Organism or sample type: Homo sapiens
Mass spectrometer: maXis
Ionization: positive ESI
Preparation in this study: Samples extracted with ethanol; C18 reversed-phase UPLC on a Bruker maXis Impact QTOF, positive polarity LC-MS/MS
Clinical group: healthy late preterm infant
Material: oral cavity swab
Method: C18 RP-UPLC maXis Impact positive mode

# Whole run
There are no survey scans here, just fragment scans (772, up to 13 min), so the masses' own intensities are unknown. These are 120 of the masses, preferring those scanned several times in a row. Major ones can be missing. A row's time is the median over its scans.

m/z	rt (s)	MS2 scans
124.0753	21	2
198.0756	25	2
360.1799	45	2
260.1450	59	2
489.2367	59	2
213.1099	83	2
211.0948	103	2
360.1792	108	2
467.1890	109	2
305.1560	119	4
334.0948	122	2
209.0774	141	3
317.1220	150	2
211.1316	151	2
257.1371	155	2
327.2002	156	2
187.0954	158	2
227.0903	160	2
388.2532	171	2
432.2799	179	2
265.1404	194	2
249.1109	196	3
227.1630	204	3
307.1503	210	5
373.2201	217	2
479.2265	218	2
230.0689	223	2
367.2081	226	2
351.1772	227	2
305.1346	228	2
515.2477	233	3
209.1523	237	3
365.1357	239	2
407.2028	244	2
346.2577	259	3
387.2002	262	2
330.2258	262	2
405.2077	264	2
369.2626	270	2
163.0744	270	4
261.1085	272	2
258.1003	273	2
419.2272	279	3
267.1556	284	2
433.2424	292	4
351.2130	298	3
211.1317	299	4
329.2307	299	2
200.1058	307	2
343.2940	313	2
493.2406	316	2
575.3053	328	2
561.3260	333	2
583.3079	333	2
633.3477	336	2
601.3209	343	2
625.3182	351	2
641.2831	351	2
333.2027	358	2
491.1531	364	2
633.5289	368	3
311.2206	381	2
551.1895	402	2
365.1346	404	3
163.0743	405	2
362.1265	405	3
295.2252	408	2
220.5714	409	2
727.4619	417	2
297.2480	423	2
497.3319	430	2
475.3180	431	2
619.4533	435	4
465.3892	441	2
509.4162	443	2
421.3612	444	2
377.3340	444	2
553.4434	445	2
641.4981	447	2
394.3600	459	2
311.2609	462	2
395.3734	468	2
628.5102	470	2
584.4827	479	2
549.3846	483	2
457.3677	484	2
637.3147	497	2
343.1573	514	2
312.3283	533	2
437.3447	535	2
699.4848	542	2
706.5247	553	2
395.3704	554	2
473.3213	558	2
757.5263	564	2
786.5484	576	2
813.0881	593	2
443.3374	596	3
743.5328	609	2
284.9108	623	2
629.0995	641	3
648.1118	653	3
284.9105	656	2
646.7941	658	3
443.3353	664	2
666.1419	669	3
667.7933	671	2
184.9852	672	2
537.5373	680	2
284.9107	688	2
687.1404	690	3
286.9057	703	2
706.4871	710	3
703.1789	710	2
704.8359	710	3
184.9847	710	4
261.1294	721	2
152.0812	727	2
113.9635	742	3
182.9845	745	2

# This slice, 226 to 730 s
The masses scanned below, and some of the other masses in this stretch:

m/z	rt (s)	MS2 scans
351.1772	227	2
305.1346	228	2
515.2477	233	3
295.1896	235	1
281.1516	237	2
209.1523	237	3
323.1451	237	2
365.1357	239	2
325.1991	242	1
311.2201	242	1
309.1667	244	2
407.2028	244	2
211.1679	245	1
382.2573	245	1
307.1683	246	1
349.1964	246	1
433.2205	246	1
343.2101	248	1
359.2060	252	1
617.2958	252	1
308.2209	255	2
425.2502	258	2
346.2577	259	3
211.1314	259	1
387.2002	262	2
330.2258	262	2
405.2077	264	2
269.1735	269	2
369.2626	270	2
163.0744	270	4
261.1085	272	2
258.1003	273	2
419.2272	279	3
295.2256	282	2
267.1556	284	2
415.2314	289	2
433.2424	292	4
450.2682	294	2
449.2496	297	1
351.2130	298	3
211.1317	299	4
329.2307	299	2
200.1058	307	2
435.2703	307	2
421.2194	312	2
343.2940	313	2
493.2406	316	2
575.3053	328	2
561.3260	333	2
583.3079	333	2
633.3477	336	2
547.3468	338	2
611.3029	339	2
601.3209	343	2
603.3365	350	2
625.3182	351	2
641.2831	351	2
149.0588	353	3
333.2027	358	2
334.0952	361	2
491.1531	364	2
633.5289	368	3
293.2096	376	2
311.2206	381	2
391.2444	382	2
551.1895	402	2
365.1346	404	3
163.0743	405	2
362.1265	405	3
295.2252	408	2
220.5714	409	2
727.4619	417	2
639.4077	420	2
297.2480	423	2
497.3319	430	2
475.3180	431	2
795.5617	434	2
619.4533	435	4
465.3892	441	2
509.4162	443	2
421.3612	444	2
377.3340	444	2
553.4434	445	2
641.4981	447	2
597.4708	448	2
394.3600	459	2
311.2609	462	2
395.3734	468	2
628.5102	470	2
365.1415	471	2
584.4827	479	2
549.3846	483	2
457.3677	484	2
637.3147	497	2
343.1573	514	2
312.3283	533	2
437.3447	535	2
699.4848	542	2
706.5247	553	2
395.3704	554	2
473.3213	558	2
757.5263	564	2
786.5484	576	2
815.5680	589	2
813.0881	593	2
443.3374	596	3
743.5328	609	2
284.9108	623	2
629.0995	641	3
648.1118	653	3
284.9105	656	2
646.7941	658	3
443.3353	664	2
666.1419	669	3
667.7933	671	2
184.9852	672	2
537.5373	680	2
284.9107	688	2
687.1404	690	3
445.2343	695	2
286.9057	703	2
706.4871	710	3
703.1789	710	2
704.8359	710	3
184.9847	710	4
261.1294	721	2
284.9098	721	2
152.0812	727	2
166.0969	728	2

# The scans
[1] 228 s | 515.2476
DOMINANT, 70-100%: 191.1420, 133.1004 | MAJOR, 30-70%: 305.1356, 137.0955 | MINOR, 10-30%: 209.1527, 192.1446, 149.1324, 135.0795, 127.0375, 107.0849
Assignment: Ion C25H39O11+, likely [M+H]+ of C25H38O11; structure open. Estimated probability 0.84.
Fragment ions: 107.0849 = C8H11+ | 127.0375 = C6H7O3+ | 133.1004 = C10H13+ | 135.0795 = C9H11O+ | 137.0955 = C9H13O+ | 149.1324 = C11H17+ | 191.1420 = C13H19O+ | 209.1527 = C13H21O2+ | 305.1356 = C17H21O5+

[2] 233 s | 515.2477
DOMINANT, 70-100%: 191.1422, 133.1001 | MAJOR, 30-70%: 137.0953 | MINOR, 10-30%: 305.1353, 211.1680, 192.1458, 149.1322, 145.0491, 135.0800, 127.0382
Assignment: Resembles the [M+H]+ spectrum of a known compound (CC1=C(C=CC(C)OC2OC(CO)C(O)C(O)C2OC2OCC(O)(CO)C2O)C(C)(C)CC(=O)C1, m/z 503.2487); the precursor differs by +C. That gives C25H38O11 ([M+H]+). The scaffold is a hypothesis.
Fragment ions: 133.1001 = C10H13+ | 135.0800 = C9H11O+ | 137.0953 = C9H13O+ | 145.0491 = C6H9O4+ | 149.1322 = C11H17+ | 191.1422 = C13H19O+

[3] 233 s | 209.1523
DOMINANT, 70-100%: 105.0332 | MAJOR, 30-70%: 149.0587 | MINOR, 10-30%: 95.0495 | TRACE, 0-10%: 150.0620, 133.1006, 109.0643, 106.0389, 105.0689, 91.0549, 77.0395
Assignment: Ion formula C13H21O2+; adduct and structure open. May be an in-source fragment. Estimated probability 1.00.
Fragment ions: 95.0495 = C6H7O+ | 105.0332 = C7H5O+

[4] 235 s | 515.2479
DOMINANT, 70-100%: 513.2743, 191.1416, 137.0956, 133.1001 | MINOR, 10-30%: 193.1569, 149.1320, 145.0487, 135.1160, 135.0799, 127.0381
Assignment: Ion C25H39O11+, likely [M+H]+ of C25H38O11; structure open. Estimated probability 0.77.
Possible structures for C25H38O11 [M+H]+ (probability): CC1=CC(=O)CC(C)(C)C1C=CC(C)OC1OC(CO)C(O)C(OC(=O)CC(C)(O)CC(=O)O)C1O (in silico), p=0.09 | CC1=CC(=O)CC(C)(C)C1C=CC(C)OC1OC(COC(=O)CC(C)(O)CC(=O)O)C(O)C(O)C1O (in silico), p=0.05 | something else, p=0.86
Fragment ions: 127.0381 = C6H7O3+ | 133.1001 = C10H13+ | 135.0799 = C9H11O+ | 135.1160 = C10H15+ | 137.0956 = C9H13O+ | 145.0487 = C6H9O4+ | 149.1320 = C11H17+ | 191.1416 = C13H19O+ | 193.1569 = C13H21O+

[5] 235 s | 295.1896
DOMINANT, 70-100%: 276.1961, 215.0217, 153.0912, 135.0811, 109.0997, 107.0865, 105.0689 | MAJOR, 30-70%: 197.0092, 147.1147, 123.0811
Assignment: Ion C17H27O4+, likely [M+H]+ of C17H26O4; structure open. A better scan would help confirm this. Estimated probability 0.83.
Fragment ions: 105.0689 = C8H9+ | 107.0865 = C8H11+ | 109.0997 = C8H13+ | 123.0811 = C8H11O+ | 135.0811 = C9H11O+ | 147.1147 = C11H15+ | 153.0912 = C9H13O2+

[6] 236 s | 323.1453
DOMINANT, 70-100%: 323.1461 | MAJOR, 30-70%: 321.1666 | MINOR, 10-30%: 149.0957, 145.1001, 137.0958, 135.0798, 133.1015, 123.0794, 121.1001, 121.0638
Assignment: Tentative composition C15H24NaO6+. This ion alone may not settle the call. Estimated probability 0.61.
Fragment ions: 121.0638 = C8H9O+ | 121.1001 = C9H13+ | 123.0794 = C8H11O+ | 133.1015 = C10H13+ | 135.0798 = C9H11O+ | 137.0958 = C9H13O+ | 145.1001 = C11H13+ | 149.0957 = C10H13O+ | 323.1461 = precursor

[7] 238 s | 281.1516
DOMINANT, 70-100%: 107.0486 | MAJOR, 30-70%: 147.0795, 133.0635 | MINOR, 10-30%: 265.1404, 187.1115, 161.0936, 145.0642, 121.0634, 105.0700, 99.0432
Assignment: Ion formula C19H21O2+; adduct and structure open. Estimated probability 0.98.
Fragment ions: 99.0432 = C5H7O2+ | 105.0700 = C8H9+ | 107.0486 = C7H7O+ | 121.0634 = C8H9O+ | 133.0635 = C9H9O+ | 145.0642 = C10H9O+ | 147.0795 = C10H11O+ | 161.0936 = C11H13O+ | 187.1115 = C13H15O+ loss of C6H6O

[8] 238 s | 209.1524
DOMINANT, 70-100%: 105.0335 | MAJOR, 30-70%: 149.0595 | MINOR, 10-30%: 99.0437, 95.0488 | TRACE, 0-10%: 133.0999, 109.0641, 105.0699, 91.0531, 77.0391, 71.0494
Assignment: Ion formula C13H21O2+; adduct and structure open. Estimated probability 0.99.
Fragment ions: 71.0494 = C4H7O+ | 77.0391 = C6H5+ | 91.0531 = C7H7+ | 95.0488 = C6H7O+ | 99.0437 = C5H7O2+ | 105.0335 = C7H5O+ | 105.0699 = C8H9+ | 109.0641 = C7H9O+ | 133.0999 = C10H13+ loss of C3H8O2

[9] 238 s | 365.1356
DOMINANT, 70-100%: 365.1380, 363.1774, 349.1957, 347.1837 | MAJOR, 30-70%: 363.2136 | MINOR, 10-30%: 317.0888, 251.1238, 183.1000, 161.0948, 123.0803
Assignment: Tentative composition C20H22NaO5+. A better scan would help confirm this.

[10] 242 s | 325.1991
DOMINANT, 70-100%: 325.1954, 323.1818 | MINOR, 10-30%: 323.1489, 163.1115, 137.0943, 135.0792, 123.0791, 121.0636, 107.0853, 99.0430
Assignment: Tentative formulas, best first: C18H29O5+ 0.28.

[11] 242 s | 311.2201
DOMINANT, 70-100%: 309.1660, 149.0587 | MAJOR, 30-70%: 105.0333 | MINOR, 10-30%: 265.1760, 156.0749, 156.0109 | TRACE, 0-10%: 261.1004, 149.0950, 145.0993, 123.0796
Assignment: Tentative composition C18H31O4+.

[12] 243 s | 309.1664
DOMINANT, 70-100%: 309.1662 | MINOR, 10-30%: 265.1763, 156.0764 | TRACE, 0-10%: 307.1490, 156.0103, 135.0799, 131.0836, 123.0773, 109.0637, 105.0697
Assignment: Tentative composition C17H25O5+. A better scan would help confirm this. Estimated probability 0.63.
Fragment ions: 105.0697 = C8H9+ | 109.0637 = C7H9O+ | 131.0836 = C10H11+ | 135.0799 = C9H11O+ | 265.1763 = C16H25O3+ loss of CO2 | 309.1662 = precursor

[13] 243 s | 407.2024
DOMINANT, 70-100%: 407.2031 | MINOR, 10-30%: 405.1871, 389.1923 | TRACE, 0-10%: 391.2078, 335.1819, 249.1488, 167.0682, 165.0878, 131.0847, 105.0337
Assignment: Tentative composition C22H31O7+. A better scan would help confirm this.

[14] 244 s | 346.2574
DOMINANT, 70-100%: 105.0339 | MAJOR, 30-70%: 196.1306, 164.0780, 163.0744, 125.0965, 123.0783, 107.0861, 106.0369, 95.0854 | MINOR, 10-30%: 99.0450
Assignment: Ion C18H36NO5+, likely [M+H]+ of C18H35NO5; structure open. A better scan would help confirm this. Estimated probability 0.73.
Fragment ions: 95.0854 = C7H11+ | 99.0450 = C5H7O2+ | 105.0339 = C7H5O+ | 107.0861 = C8H11+ | 123.0783 = C8H11O+ | 125.0965 = C8H13O+ | 163.0744 = C10H11O2+

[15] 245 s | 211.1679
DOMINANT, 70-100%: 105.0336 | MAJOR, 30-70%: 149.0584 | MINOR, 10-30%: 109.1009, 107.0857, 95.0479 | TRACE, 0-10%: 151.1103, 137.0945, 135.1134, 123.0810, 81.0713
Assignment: Ion formula C13H23O2+; adduct and structure open. A better scan would help confirm this.

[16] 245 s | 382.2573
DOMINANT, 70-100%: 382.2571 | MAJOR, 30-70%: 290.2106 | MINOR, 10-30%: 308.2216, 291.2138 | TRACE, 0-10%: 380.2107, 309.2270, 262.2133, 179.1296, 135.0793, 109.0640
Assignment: Ion C21H36NO5+, likely [M+H]+ of C21H35NO5; structure open. Estimated probability 0.85.
Fragment ions: 262.2133 = C17H28NO+ | 290.2106 = C18H28NO2+ loss of C3H8O3 | 308.2216 = C18H30NO3+ loss of C3H6O2 | 382.2571 = precursor

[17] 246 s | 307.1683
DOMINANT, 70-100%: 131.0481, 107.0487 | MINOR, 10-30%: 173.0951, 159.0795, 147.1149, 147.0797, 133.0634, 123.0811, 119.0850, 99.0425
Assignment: Tentative composition C21H23O2+. May be an in-source fragment. Estimated probability 0.55.
Fragment ions: 99.0425 = C5H7O2+ | 107.0487 = C7H7O+ | 119.0850 = C9H11+ | 123.0811 = C8H11O+ | 131.0481 = C9H7O+ | 133.0634 = C9H9O+ | 147.0797 = C10H11O+ | 147.1149 = C11H15+ | 159.0795 = C11H11O+ | 173.0951 = C12H13O+

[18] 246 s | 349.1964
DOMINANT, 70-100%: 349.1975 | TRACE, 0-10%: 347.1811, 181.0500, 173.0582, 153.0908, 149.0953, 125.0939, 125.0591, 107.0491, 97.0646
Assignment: Tentative composition C15H29N2O7+. The call may need more than this one scan. Estimated probability 0.58.
Fragment ions: 97.0646 = C6H9O+ | 107.0491 = C7H7O+ | 125.0591 = C7H9O2+ | 125.0939 = C8H13O+ | 149.0953 = C10H13O+ | 153.0908 = C9H13O2+ | 173.0582 = C11H9O2+ | 181.0500 = C9H9O4+ | 349.1975 = precursor

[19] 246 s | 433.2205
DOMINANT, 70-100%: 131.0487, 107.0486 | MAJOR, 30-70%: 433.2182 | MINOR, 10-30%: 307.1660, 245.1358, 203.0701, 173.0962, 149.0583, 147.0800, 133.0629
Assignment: Ion C24H33O7+, likely [M+H]+ of C24H32O7; structure open. Estimated probability 0.82.
Fragment ions: 107.0486 = C7H7O+ | 131.0487 = C9H7O+ | 133.0629 = C9H9O+ | 147.0800 = C10H11O+ | 149.0583 = C9H9O2+ | 173.0962 = C12H13O+ | 203.0701 = C12H11O3+ | 245.1358 = C12H21O5+ | 307.1660 = C21H23O2+ | 433.2182 = precursor

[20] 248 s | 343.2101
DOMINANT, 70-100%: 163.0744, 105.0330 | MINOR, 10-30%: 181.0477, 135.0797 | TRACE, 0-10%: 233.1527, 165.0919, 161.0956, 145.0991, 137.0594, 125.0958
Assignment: Tentative formulas, best first: C18H31O6+ 0.38.

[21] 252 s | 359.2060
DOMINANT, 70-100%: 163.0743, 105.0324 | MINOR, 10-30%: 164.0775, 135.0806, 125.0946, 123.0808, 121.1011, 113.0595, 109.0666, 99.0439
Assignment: Fragments with one fitting formula: 121.1011 C9H13+.

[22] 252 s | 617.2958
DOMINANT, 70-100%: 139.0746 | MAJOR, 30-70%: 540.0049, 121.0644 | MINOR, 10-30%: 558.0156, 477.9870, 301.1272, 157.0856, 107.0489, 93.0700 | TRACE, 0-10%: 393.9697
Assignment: Tentative composition C33H45O11+. Estimated probability 0.78.
Fragment ions: 93.0700 = C7H9+ | 107.0489 = C7H7O+ | 121.0644 = C8H9O+ | 139.0746 = C8H11O2+ | 157.0856 = C8H13O3+ | 301.1272 = C14H21O7+

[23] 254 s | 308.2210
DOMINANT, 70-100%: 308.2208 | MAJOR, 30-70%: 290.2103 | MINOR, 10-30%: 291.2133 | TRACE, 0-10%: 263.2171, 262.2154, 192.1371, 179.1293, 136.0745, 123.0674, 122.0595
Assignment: Ion C18H30NO3+, likely [M+H]+ of C18H29NO3; structure open. Estimated probability 1.00.
Possible structures for C18H29NO3 [M+H]+ (probability): 1-hydroxy-12-(5-hydroxy-6-methylpyridin-2-yl)dodecan-6-one, Cc1nc(CCCCCCC(=O)CCCCCO)ccc1O, p=0.07 | CCCCCc1nc(CCCCCCCC(=O)O)ccc1O (in silico), p=0.06 | something else, p=0.87
Fragment ions: 122.0595 = C7H8NO+ | 136.0745 = C8H10NO+ | 192.1371 = C12H18NO+ | 262.2154 = C17H28NO+ loss of CH2O2 | 290.2103 = C18H28NO2+ loss of H2O | 308.2208 = precursor

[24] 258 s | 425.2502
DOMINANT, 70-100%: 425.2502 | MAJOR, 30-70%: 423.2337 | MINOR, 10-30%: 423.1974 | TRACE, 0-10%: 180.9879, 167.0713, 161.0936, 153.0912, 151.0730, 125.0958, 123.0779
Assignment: Not annotated.

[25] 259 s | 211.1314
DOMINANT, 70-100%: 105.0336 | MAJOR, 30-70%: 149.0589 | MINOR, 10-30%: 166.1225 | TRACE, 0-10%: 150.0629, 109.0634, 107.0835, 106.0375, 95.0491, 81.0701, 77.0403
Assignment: Tentative composition C12H19O3+. A better scan would help confirm this. Estimated probability 0.85.
Fragment ions: 95.0491 = C6H7O+ | 105.0336 = C7H5O+ | 149.0589 = C9H9O2+

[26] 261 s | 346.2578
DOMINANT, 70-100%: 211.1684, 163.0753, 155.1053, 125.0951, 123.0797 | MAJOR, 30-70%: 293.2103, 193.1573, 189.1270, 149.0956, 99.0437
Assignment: Ion C18H36NO5+, likely [M+NH4]+ of C18H32O5; structure open. Estimated probability 0.91.
Fragment ions: 99.0437 = C5H7O2+ | 123.0797 = C8H11O+ | 125.0951 = C8H13O+ | 149.0956 = C10H13O+ | 155.1053 = C9H15O2+ | 163.0753 = C10H11O2+ | 189.1270 = C13H17O+ | 211.1684 = C13H23O2+ | 293.2103 = C18H29O3+ loss of 2 H2O + NH3

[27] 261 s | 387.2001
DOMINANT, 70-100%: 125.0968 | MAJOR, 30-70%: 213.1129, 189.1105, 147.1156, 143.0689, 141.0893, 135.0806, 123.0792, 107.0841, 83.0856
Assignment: Tentative formulas, best first: C19H31O8+ 0.79; C14H31N2O10+ 0.12. Top candidate: [M+H]+ of C19H30O8. If C19H31O8+: assigned ions: 213.1129 C11H17O4+, 189.1105 C9H17O4+, 147.1156 C11H15+, 143.0689 C7H11O3+, 141.0893 C8H13O2+, 135.0806 C9H11O+, 125.0968 C8H13O+, 123.0792 C8H11O+, 107.0841 C8H11+, 83.0856 C6H11+.

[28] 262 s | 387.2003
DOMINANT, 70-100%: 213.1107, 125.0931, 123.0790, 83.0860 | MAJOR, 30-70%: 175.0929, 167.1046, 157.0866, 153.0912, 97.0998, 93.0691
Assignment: Ion formula C19H31O8+; adduct and structure open. This ion alone may not settle the call. Estimated probability 0.94.
Fragment ions: 83.0860 = C6H11+ | 93.0691 = C7H9+ | 97.0998 = C7H13+ | 123.0790 = C8H11O+ | 153.0912 = C9H13O2+ | 157.0866 = C8H13O3+ | 167.1046 = C10H15O2+ | 213.1107 = C11H17O4+

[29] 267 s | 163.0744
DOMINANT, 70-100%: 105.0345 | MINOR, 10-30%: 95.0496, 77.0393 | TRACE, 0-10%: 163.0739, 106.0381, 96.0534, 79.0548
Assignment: Ion formula C10H11O2+; adduct and structure open. Estimated probability 1.00.
Possible structures (probability): Allyl benzoate, C=CCOC(=O)c1ccccc1 as [M+H]+, p=0.20 | Benzoylacetone, CC(=O)CC(=O)c1ccccc1 as [M+H]+, p=0.11 | 3-hydroxypropyl benzoate, O=C(OCCCO)c1ccccc1 as [M+H-H2O]+, p=0.06 | something else, p=0.63
Fragment ions: 77.0393 = C6H5+ loss of C4H6O2 | 95.0496 = C6H7O+ loss of C4H4O | 105.0345 = C7H5O+ loss of C3H6O | 163.0739 = precursor

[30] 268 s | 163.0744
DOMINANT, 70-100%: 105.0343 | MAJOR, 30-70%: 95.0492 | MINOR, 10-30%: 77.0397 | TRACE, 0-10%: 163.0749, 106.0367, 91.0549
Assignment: Ion formula C10H11O2+; adduct and structure open. Estimated probability 0.99.
Fragment ions: 77.0397 = C6H5+ loss of C4H6O2 | 91.0549 = C7H7+ loss of C3H4O2 | 95.0492 = C6H7O+ loss of C4H4O | 105.0343 = C7H5O+ loss of C3H6O | 163.0749 = precursor

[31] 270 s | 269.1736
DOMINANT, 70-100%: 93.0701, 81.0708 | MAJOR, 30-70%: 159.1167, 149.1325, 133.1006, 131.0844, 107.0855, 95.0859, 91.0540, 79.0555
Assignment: Tentative composition C15H25O4+. Estimated probability 0.80.
Fragment ions: 79.0555 = C6H7+ | 81.0708 = C6H9+ | 91.0540 = C7H7+ | 93.0701 = C7H9+ | 95.0859 = C7H11+ | 107.0855 = C8H11+ | 131.0844 = C10H11+ | 133.1006 = C10H13+ | 149.1325 = C11H17+ | 159.1167 = C12H15+

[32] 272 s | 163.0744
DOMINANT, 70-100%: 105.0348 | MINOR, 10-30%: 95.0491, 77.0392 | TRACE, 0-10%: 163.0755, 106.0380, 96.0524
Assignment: Ion formula C10H11O2+; adduct and structure open. Estimated probability 1.00.
Possible structures (probability): Allyl benzoate, C=CCOC(=O)c1ccccc1 as [M+H]+, p=0.20 | Benzoylacetone, CC(=O)CC(=O)c1ccccc1 as [M+H]+, p=0.11 | 3-hydroxypropyl benzoate, O=C(OCCCO)c1ccccc1 as [M+H-H2O]+, p=0.06 | something else, p=0.63
Fragment ions: 77.0392 = C6H5+ loss of C4H6O2 | 95.0491 = C6H7O+ loss of C4H4O | 105.0348 = C7H5O+ loss of C3H6O | 163.0755 = precursor

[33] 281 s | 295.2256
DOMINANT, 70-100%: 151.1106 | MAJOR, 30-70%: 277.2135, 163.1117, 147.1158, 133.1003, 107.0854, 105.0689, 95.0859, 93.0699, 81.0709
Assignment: Ion formula C18H31O3+; adduct and structure open. Estimated probability 1.00.
Fragment ions: 81.0709 = C6H9+ | 93.0699 = C7H9+ | 95.0859 = C7H11+ | 105.0689 = C8H9+ | 107.0854 = C8H11+ | 133.1003 = C10H13+ | 147.1158 = C11H15+ | 151.1106 = C10H15O+ | 163.1117 = C11H15O+ | 277.2135 = C18H29O2+ loss of H2O

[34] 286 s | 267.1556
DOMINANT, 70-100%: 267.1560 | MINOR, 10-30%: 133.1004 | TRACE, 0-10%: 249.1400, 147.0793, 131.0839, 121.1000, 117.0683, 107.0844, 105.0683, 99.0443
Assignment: Tentative composition C13H24NaO4+. A better scan would help confirm this. Estimated probability 0.77.
Fragment ions: 99.0443 = C5H7O2+ | 133.1004 = C10H13+ | 147.0793 = C10H11O+

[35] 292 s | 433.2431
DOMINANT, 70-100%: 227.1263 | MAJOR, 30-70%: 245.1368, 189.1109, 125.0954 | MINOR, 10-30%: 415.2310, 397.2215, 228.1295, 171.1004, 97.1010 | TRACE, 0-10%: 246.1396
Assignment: Tentative composition C21H37O9+.
Fragment ions: 97.1010 = C7H13+ | 125.0954 = C8H13O+ | 171.1004 = C9H15O3+ | 189.1109 = C9H17O4+ | 227.1263 = C12H19O4+ | 245.1368 = C12H21O5+ | 397.2215 = C21H33O7+ loss of 2 H2O | 415.2310 = C21H35O8+ loss of H2O

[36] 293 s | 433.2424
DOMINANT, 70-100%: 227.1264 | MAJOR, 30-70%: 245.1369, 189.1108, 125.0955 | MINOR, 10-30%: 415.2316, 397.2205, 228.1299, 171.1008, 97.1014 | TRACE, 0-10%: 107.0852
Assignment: Tentative composition C21H37O9+.
Fragment ions: 97.1014 = C7H13+ | 107.0852 = C8H11+ | 125.0955 = C8H13O+ | 171.1008 = C9H15O3+ | 189.1108 = C9H17O4+ | 227.1264 = C12H19O4+ | 245.1369 = C12H21O5+ | 397.2205 = C21H33O7+ loss of 2 H2O | 415.2316 = C21H35O8+ loss of H2O

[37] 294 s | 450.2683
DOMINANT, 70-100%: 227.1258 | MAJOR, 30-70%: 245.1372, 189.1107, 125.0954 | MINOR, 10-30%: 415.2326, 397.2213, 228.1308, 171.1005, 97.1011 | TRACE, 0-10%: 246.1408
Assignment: Tentative composition C21H40NO9+.
Fragment ions: 97.1011 = C7H13+ | 125.0954 = C8H13O+ | 171.1005 = C9H15O3+ | 189.1107 = C9H17O4+ | 227.1258 = C12H19O4+ | 245.1372 = C12H21O5+ | 397.2213 = C21H33O7+ loss of 2 H2O + NH3 | 415.2326 = C21H35O8+ loss of H2O + NH3

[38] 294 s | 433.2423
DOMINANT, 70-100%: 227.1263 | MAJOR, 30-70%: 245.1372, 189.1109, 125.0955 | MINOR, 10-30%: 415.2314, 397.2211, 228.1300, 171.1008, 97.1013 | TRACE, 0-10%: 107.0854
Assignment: Tentative composition C21H37O9+.
Fragment ions: 97.1013 = C7H13+ | 107.0854 = C8H11+ | 125.0955 = C8H13O+ | 171.1008 = C9H15O3+ | 189.1109 = C9H17O4+ | 227.1263 = C12H19O4+ | 245.1372 = C12H21O5+ | 397.2211 = C21H33O7+ loss of 2 H2O | 415.2314 = C21H35O8+ loss of H2O

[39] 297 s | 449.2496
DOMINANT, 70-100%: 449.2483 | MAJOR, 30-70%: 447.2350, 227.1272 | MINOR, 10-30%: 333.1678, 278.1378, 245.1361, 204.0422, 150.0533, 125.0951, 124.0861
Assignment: Tentative formulas, best first: C25H37O7+ 0.08.

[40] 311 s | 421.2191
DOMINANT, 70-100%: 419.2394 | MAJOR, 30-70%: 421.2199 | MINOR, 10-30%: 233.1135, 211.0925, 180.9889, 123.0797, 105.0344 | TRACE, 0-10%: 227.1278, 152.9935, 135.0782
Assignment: Unassigned.

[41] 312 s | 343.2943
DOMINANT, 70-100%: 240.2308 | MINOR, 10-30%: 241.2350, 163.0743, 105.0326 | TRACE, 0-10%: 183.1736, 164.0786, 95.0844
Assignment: Ion formula C19H39N2O3+; adduct and structure open. Estimated probability 1.00.
Fragment ions: 105.0326 = C7H5O+ | 163.0743 = C10H11O2+ | 183.1736 = C12H23O+ | 240.2308 = C15H30NO+

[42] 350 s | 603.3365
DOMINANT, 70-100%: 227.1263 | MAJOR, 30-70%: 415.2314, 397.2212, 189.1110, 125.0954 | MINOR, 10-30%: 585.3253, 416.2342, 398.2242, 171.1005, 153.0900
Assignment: Ion formula C30H51O12+; adduct and structure open. This ion alone may not settle the call. Estimated probability 0.90.
Fragment ions: 125.0954 = C8H13O+ | 153.0900 = C9H13O2+ | 171.1005 = C9H15O3+ | 189.1110 = C9H17O4+ | 227.1263 = C12H19O4+ | 397.2212 = C21H33O7+ | 415.2314 = C21H35O8+ | 585.3253 = C30H49O11+ loss of H2O

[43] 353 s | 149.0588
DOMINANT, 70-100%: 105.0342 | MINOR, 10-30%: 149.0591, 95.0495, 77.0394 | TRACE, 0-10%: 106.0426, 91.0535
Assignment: Ion formula C9H9O2+; adduct and structure open. Estimated probability 0.99.
Possible structures (probability): 2-Hydroxyethyl benzoate, O=C(OCCO)c1ccccc1 as [M+H-H2O]+, p=0.24 | Vinyl benzoate, C=COC(=O)c1ccccc1 as [M+H]+, p=0.16 | something else, p=0.60
Fragment ions: 77.0394 = C6H5+ loss of C3H4O2 | 91.0535 = C7H7+ loss of C2H2O2 | 95.0495 = C6H7O+ loss of C3H2O | 105.0342 = C7H5O+ loss of C2H4O | 149.0591 = precursor

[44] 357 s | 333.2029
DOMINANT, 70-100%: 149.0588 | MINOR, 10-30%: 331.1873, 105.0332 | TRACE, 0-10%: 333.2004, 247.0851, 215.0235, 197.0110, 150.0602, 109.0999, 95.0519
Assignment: Ion formula C18H30NaO4+; adduct and structure open. This ion alone may not settle the call. Estimated probability 0.96.
Fragment ions: 105.0332 = C7H5O+ | 149.0588 = C9H9O2+ | 333.2004 = precursor

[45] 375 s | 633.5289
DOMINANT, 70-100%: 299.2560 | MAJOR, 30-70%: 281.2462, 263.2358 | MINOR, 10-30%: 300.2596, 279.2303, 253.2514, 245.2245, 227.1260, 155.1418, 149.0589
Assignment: Ion formula C36H73O8+; adduct and structure open. Estimated probability 0.99.
Fragment ions: 149.0589 = C9H9O2+ | 155.1418 = C10H19O+ | 227.1260 = C12H19O4+ | 245.2245 = C18H29+ | 253.2514 = C17H33O+ | 263.2358 = C18H31O+ | 279.2303 = C18H31O2+ | 281.2462 = C18H33O2+ | 299.2560 = C18H35O3+

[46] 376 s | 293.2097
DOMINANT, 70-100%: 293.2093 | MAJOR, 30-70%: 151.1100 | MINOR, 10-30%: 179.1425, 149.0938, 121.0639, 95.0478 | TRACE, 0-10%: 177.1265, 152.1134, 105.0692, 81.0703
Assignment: Ion formula C18H29O3+; adduct and structure open. Estimated probability 1.00.
Fragment ions: 81.0703 = C6H9+ | 95.0478 = C6H7O+ | 105.0692 = C8H9+ | 121.0639 = C8H9O+ | 149.0938 = C10H13O+ | 151.1100 = C10H15O+ | 177.1265 = C12H17O+ | 179.1425 = C12H19O+ | 293.2093 = precursor

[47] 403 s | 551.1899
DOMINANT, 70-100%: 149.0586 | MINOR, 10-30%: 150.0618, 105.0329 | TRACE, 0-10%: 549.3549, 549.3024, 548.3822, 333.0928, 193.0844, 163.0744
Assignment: Ion C30H31O10+, likely [M+H]+ of C30H30O10; structure open. Estimated probability 0.96.
Possible structures for C30H30O10 [M+H]+ (probability): O=C(OCCOCCOC(=O)c1ccccc1C(=O)OCCOCCOC(=O)c1ccccc1)c1ccccc1 (in silico), p=0.22 | something else, p=0.78
Fragment ions: 105.0329 = C7H5O+ | 149.0586 = C9H9O2+ | 193.0844 = C11H13O3+ | 333.0928 = C17H17O7+

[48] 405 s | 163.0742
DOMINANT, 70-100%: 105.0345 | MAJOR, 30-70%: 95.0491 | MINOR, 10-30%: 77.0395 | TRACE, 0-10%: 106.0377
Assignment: Ion formula C10H11O2+; adduct and structure open. Estimated probability 0.99.
Fragment ions: 77.0395 = C6H5+ loss of C4H6O2 | 95.0491 = C6H7O+ loss of C4H4O | 105.0345 = C7H5O+ loss of C3H6O

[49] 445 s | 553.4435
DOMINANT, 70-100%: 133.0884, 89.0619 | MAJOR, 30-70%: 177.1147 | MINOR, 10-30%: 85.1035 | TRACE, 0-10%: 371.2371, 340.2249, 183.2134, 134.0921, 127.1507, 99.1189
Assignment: Ion formula C28H61N2O8+; adduct and structure open. This ion alone may not settle the call. Estimated probability 0.91.
Fragment ions: 371.2371 = C15H35N2O8+

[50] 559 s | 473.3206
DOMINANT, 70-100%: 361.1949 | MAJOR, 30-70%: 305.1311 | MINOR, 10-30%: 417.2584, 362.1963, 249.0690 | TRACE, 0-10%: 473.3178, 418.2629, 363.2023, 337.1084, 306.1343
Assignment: Ion C29H46O3P+, likely [M+H]+ of C29H45O3P; structure open. Estimated probability 0.94.
Possible structures for C29H45O3P [M+H]+ (probability): CC(C)(C)c1ccc(OP(C)(=O)Oc2ccc(C(C)(C)C)cc2C(C)(C)C)c(C(C)(C)C)c1, p=0.25 | bis(2,4-ditert-butylphenyl) methyl phosphite, COP(Oc1ccc(C(C)(C)C)cc1C(C)(C)C)Oc1ccc(C(C)(C)C)cc1C(C)(C)C, p=0.14 | Cc1cc(C(C)(C)C)c(OP(O)Oc2ccc(C(C)(C)C)cc2C(C)(C)C)c(C(C)(C)C)c1, p=0.11 | something else, p=0.50
Fragment ions: 305.1311 = C17H22O3P+ | 361.1949 = C21H30O3P+ | 473.3178 = precursor

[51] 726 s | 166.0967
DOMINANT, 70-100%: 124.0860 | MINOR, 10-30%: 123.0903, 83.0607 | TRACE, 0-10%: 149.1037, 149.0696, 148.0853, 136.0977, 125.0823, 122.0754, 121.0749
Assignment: Ion C8H12N3O+, likely [M+H]+ of C8H11N3O; structure open. Estimated probability 0.85.
Possible structures for C8H11N3O [M+H]+ (probability): N-(2,5-dimethylpyrimidin-4-yl)acetamide, CC(=O)Nc1nc(C)ncc1C (in silico), p=0.09 | CC(=O)Nc1cnc(C)nc1C (in silico), p=0.04 | CC(=O)Nc1nc(C)cnc1C (in silico), p=0.04 | something else, p=0.83
Fragment ions: 83.0607 = C4H7N2+ loss of C4H5NO | 121.0749 = C7H9N2+ loss of CH3NO | 123.0903 = C7H11N2+ loss of HNCO | 124.0860 = C6H10N3+ loss of C2H2O | 149.0696 = C8H9N2O+ loss of NH3

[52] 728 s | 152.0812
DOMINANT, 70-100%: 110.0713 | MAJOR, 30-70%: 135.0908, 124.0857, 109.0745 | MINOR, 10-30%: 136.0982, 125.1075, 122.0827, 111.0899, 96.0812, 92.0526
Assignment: Ion C7H10N3O+, likely [M+H]+ of C7H9N3O; structure open. Estimated probability 0.90.
Possible structures for C7H11N3O2 [M+H-H2O]+ (probability): 1-Methyl-L-histidine, Cn1cnc(CC(N)C(=O)O)c1, p=0.17 | something else, p=0.83
Fragment ions: 96.0812 = C6H10N+ loss of CN2O | 109.0745 = C6H9N2+ loss of HNCO | 110.0713 = C5H8N3+ loss of C2H2O | 124.0857 = C6H10N3+ loss of CO

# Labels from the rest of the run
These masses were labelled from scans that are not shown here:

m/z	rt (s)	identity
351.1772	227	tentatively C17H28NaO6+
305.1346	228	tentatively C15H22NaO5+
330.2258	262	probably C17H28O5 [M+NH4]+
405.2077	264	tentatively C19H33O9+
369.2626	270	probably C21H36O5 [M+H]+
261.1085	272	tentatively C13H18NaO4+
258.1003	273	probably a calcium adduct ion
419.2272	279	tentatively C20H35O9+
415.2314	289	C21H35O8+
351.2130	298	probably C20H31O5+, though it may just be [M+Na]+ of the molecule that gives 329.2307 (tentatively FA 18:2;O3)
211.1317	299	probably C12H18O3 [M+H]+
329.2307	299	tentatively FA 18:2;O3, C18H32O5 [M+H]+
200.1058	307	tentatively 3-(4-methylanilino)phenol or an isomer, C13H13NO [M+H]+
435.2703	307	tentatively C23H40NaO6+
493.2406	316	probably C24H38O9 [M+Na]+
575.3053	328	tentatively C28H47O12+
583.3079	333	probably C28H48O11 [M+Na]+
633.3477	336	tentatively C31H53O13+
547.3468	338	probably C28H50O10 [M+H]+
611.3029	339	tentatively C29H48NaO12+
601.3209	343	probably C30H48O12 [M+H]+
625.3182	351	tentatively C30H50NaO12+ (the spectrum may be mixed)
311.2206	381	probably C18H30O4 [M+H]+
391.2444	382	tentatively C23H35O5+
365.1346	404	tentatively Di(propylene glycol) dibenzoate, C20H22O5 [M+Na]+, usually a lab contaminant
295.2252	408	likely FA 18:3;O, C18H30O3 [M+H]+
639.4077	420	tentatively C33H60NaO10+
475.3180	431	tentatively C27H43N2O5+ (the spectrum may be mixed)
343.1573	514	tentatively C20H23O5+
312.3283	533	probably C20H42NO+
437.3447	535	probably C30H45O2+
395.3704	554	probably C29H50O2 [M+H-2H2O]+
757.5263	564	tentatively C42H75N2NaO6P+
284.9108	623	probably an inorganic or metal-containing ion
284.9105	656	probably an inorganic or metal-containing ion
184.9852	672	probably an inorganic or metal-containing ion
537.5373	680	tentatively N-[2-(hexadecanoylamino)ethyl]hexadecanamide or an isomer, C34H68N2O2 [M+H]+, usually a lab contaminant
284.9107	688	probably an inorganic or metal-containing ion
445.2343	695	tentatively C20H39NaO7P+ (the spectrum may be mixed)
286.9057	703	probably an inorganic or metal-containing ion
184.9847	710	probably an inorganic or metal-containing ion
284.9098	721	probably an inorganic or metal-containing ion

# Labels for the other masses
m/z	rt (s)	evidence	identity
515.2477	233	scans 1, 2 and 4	probably C25H38O11 [M+H]+
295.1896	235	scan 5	probably C17H26O4 [M+H]+
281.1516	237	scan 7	C19H21O2+
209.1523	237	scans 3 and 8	C13H21O2+
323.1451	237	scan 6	tentatively C15H24NaO6+
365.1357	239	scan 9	tentatively C20H22NaO5+
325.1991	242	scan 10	not assigned
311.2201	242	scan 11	tentatively C18H31O4+
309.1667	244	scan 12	tentatively C17H25O5+
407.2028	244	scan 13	tentatively C22H31O7+
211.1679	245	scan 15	probably C13H23O2+
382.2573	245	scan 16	probably C21H35NO5 [M+H]+
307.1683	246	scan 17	tentatively C21H23O2+
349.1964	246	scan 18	tentatively C15H29N2O7+
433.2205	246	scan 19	probably C24H32O7 [M+H]+
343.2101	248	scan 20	not assigned
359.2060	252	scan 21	not assigned
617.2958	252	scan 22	tentatively C33H45O11+
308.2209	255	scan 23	probably C18H29NO3 [M+H]+
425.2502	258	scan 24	not assigned
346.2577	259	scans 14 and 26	probably C18H35NO5 [M+H]+
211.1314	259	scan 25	tentatively C12H19O3+
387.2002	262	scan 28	probably C19H31O8+
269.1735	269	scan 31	tentatively C15H25O4+
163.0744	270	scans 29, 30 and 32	C10H11O2+
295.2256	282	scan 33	C18H31O3+
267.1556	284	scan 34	tentatively C13H24NaO4+
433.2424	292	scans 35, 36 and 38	tentatively C21H37O9+
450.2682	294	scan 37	tentatively C21H40NO9+
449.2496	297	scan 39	not assigned
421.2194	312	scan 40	not assigned
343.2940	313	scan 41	C19H39N2O3+
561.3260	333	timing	probably [M+H]+ of the molecule that gives 583.3079 (C28H48O11)
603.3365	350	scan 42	probably C30H51O12+
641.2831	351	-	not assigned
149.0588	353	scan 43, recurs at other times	C9H9O2+ (perhaps background, or a peak's tail)
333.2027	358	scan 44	probably C18H30NaO4+
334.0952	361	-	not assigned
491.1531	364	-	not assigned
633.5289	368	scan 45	C36H73O8+
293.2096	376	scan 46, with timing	probably [M+H-H2O]+ of the molecule that gives 311.2206 (C18H30O4)
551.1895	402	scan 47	probably C30H30O10 [M+H]+
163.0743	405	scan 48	C10H11O2+
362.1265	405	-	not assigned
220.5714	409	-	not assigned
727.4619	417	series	probably an ethoxylated polymer, one of a series 44.026 Da apart in neutral mass
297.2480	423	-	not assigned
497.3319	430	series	probably an ethoxylated polymer, one of a series 44.026 Da apart in neutral mass
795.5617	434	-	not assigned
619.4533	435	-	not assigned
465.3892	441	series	probably an ethoxylated polymer, one of a series 44.026 Da apart in neutral mass
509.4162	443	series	probably an ethoxylated polymer, one of a series 44.026 Da apart in neutral mass
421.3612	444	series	probably an ethoxylated polymer, one of a series 44.026 Da apart in neutral mass
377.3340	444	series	probably an ethoxylated polymer, one of a series 44.026 Da apart in neutral mass
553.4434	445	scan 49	probably C28H61N2O8+
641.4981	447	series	probably an ethoxylated polymer, one of a series 44.026 Da apart in neutral mass
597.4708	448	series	probably an ethoxylated polymer, one of a series 44.026 Da apart in neutral mass
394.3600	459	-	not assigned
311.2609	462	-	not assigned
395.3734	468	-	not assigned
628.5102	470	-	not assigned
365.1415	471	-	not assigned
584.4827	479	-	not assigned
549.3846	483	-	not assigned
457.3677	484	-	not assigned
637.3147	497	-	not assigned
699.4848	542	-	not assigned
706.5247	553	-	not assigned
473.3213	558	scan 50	probably C29H45O3P [M+H]+
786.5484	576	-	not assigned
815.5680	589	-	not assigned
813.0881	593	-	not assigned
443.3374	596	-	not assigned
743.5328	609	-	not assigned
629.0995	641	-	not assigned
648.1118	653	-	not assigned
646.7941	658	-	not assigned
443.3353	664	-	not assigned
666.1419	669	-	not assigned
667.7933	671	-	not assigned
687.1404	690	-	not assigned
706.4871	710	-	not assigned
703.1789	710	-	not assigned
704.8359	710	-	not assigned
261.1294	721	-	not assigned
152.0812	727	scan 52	probably C7H9N3O [M+H]+
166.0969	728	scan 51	probably C8H11N3O [M+H]+

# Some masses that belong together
- At 333 s, 2 masses probably come from one molecule, C28H48O11: 583.3079 [M+Na]+ and 561.3260 [M+H]+.
- At 381 s, 2 masses probably come from one molecule, C18H30O4: 311.2206 [M+H]+ and 293.2096 [M+H-H2O]+.